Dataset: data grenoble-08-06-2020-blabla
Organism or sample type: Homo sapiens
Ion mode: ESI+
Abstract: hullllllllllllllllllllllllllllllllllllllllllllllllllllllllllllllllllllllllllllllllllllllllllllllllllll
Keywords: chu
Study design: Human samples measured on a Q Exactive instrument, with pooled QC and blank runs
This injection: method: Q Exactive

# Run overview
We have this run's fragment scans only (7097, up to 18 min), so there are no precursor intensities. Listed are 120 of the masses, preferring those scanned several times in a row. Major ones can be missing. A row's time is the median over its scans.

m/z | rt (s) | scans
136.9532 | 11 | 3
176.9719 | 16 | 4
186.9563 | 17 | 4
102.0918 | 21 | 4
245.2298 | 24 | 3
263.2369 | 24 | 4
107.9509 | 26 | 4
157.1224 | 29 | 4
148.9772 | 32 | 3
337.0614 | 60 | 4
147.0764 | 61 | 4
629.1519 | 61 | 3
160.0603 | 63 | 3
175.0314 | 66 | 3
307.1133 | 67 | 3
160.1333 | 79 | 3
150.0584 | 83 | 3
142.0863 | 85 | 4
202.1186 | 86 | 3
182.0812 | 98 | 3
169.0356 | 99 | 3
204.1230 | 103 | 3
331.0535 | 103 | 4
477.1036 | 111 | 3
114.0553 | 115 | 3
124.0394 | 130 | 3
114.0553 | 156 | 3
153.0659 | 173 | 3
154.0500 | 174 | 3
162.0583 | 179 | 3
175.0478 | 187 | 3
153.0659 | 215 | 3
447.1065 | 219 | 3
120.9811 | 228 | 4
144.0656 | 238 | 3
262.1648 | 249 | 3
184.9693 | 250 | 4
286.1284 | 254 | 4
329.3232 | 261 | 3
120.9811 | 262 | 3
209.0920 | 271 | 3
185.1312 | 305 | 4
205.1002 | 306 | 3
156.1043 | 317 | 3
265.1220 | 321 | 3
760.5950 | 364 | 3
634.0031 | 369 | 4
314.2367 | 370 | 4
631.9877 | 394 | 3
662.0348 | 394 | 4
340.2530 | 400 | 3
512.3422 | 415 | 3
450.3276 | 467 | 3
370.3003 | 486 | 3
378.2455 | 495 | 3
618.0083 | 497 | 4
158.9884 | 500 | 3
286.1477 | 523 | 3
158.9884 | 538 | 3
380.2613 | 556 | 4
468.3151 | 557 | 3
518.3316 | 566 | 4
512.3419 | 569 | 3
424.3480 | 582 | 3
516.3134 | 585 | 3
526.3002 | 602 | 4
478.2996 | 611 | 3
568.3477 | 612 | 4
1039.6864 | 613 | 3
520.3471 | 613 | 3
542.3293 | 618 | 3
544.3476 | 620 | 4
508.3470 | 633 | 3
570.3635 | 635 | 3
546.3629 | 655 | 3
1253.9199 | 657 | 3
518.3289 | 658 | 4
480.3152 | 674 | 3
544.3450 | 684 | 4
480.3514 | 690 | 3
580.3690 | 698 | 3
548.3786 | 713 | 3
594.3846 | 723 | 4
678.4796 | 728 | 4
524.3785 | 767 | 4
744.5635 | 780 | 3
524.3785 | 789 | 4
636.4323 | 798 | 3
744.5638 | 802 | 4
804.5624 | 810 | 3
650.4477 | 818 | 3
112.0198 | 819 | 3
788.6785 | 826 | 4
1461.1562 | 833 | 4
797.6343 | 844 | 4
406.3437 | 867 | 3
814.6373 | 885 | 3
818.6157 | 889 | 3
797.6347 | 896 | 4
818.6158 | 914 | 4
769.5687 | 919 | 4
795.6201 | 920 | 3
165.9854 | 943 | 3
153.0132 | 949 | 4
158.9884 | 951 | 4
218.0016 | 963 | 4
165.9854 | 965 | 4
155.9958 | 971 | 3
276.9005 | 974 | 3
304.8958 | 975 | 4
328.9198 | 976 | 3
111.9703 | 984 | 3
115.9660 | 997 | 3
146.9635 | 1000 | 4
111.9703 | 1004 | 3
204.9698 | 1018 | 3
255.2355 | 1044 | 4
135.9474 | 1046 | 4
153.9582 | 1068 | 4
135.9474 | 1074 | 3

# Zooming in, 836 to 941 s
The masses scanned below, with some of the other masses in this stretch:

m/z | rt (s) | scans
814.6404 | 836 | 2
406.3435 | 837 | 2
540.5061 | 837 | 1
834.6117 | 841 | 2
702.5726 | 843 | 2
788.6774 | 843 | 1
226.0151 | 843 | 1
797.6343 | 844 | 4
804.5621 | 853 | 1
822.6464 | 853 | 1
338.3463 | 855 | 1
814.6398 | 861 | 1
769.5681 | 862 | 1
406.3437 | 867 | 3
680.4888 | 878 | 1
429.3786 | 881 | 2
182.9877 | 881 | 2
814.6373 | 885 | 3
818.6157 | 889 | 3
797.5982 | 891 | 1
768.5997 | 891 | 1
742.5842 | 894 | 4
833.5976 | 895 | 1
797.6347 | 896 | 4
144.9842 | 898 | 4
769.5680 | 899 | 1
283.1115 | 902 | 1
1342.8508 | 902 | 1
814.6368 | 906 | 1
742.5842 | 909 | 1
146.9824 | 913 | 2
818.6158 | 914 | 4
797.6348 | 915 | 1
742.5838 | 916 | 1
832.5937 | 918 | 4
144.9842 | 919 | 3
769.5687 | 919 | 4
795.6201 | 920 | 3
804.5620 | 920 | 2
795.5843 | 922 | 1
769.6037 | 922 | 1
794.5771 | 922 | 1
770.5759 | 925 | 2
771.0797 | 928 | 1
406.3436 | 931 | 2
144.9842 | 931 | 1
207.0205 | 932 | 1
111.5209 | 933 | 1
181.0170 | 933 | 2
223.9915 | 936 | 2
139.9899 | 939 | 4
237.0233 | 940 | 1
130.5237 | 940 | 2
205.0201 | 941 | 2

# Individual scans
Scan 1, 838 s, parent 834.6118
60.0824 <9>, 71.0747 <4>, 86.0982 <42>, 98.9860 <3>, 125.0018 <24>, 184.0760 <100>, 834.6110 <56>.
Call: Ion formula C47H90KNO6P+; adduct and structure open. This ion alone may not settle the call.
Fragment ions: m/z 184.0760 C12H10NO+; m/z 834.6110 C47H90KNO6P+ precursor

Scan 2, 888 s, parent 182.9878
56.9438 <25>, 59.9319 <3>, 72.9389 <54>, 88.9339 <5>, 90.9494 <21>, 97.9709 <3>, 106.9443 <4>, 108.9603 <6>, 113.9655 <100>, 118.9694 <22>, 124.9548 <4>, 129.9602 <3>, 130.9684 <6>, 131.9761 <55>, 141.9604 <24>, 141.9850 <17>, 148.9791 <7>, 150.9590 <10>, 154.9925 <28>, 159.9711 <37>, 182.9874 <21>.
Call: Likely inorganic or metal-containing ion.

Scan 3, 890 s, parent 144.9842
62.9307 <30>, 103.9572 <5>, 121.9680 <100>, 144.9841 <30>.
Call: Likely inorganic or metal-containing ion.

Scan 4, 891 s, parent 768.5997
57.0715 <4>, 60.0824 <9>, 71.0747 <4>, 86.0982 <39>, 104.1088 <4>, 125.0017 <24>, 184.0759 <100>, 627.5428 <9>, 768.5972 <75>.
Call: Best ion formula, uncertain: C41H84N3NaO6P+. This ion alone may not settle the call.
Fragment ions: m/z 184.0759 C12H10NO+; m/z 768.5972 C41H84N3NaO6P+ precursor

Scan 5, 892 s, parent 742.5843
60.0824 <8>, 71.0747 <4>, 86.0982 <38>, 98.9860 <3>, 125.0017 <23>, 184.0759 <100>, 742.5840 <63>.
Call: Best ion formula, uncertain: C41H81N3O6P+. This ion alone may not settle the call.
Fragment ions: m/z 184.0759 C12H10NO+; m/z 742.5840 C41H81N3O6P+ precursor

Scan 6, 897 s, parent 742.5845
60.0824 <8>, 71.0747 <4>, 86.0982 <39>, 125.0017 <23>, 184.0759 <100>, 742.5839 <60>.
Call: Tentatively the lipid SM 34:2;O2 (C39H77N2O6P, [M+CH3CN+H]+). This ion alone may not settle the call.
Fragment ions: m/z 184.0759 C12H10NO+; m/z 742.5839 C41H81N3O6P+ precursor

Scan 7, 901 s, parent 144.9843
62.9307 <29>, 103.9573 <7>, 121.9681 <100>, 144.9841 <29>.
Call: Likely inorganic or metal-containing ion.

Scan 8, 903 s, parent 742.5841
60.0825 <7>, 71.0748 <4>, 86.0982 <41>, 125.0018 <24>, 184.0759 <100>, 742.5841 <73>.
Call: Best ion formula, uncertain: C41H81N3O6P+. This ion alone may not settle the call.
Fragment ions: m/z 184.0759 C12H10NO+; m/z 742.5841 C41H81N3O6P+ precursor

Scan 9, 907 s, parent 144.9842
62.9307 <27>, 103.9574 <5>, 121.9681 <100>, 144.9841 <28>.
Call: Likely inorganic or metal-containing ion.

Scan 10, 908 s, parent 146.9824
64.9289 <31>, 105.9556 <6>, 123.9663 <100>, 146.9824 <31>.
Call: Likely inorganic or metal-containing ion.

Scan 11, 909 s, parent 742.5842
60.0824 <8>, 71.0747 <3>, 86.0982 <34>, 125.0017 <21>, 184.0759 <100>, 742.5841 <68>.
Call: Best ion formula, uncertain: C41H81N3O6P+. This ion alone may not settle the call.
Fragment ions: m/z 184.0759 C12H10NO+; m/z 742.5841 C41H81N3O6P+ precursor

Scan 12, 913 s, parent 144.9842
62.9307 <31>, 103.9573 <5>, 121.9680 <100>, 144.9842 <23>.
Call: Likely inorganic or metal-containing ion.

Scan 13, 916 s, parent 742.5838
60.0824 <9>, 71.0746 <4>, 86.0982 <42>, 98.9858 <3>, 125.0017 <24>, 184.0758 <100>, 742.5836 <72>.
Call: Best ion formula, uncertain: C41H81N3O6P+. This ion alone may not settle the call.
Fragment ions: m/z 184.0758 C12H10NO+; m/z 742.5836 C41H81N3O6P+ precursor

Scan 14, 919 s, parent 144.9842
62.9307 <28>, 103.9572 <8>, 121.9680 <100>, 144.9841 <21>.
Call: Likely inorganic or metal-containing ion.

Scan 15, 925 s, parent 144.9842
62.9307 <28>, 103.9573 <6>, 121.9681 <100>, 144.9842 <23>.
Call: Likely inorganic or metal-containing ion.

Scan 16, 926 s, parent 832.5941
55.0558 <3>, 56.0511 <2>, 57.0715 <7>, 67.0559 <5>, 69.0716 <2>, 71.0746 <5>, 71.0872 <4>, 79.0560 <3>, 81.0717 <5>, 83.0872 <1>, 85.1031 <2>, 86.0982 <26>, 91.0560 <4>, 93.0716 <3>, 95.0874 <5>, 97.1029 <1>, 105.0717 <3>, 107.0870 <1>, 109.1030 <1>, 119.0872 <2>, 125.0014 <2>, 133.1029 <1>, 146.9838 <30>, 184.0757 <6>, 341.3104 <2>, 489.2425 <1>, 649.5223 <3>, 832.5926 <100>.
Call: Best ion formula, uncertain: C48H82NO10+. The call may need more than this one scan.

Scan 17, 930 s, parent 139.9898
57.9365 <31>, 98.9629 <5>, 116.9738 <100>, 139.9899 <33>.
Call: Likely inorganic or metal-containing ion.

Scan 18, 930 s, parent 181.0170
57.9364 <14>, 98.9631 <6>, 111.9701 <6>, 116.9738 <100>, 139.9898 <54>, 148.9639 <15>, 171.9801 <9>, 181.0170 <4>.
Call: Likely inorganic or metal-containing ion.

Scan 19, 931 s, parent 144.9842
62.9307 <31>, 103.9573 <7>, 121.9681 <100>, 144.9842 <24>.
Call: Likely inorganic or metal-containing ion.

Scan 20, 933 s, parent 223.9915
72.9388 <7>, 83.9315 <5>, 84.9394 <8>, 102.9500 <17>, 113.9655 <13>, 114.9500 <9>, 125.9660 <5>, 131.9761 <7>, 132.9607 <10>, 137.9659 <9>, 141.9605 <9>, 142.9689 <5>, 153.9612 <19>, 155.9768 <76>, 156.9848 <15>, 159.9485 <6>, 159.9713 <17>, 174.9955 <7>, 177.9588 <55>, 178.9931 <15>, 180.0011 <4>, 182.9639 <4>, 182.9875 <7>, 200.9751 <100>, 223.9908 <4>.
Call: Likely inorganic or metal-containing ion.

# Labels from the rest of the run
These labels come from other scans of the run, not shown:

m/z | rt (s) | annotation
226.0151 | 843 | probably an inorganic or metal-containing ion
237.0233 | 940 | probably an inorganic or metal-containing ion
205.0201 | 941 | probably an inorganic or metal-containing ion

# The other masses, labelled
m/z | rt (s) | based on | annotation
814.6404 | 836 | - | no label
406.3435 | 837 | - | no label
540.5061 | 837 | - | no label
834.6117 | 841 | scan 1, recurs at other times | probably C47H90KNO6P+ (perhaps background, or a peak's tail)
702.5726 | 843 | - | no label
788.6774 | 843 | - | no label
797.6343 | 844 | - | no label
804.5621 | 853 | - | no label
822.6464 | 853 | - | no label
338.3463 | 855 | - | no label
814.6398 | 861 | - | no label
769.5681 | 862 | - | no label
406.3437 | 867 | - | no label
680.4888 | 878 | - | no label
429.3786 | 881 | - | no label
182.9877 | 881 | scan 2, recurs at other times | probably an inorganic or metal-containing ion (perhaps background, or a peak's tail)
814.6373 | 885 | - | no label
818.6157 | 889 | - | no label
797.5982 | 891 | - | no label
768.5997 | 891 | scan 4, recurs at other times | tentatively C41H84N3NaO6P+ (perhaps background, or a peak's tail)
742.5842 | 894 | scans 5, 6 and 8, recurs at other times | tentatively SM 34:2;O2, C39H77N2O6P [M+CH3CN+H]+ (perhaps background, or a peak's tail)
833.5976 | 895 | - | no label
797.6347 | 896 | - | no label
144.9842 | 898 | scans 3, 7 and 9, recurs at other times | probably an inorganic or metal-containing ion (perhaps background, or a peak's tail)
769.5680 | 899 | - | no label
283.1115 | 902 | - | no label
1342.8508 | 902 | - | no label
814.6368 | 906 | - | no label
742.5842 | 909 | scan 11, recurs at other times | tentatively C41H81N3O6P+ (perhaps background, or a peak's tail)
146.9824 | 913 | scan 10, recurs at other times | probably an inorganic or metal-containing ion (perhaps background, or a peak's tail)
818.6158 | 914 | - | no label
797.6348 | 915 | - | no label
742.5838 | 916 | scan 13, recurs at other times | tentatively C41H81N3O6P+ (perhaps background, or a peak's tail)
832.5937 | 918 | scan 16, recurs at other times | tentatively C48H82NO10+ (perhaps background, or a peak's tail)
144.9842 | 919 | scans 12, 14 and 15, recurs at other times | probably an inorganic or metal-containing ion (perhaps background, or a peak's tail)
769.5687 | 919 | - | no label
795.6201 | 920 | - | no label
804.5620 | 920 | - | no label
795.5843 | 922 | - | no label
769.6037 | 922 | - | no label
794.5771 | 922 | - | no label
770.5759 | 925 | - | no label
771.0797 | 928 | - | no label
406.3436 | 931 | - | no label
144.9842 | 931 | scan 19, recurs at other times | probably an inorganic or metal-containing ion (perhaps background, or a peak's tail)
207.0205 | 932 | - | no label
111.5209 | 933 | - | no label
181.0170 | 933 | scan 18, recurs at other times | probably an inorganic or metal-containing ion (perhaps background, or a peak's tail)
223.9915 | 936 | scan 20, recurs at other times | probably an inorganic or metal-containing ion (perhaps background, or a peak's tail)
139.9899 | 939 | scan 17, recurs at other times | probably an inorganic or metal-containing ion (perhaps background, or a peak's tail)
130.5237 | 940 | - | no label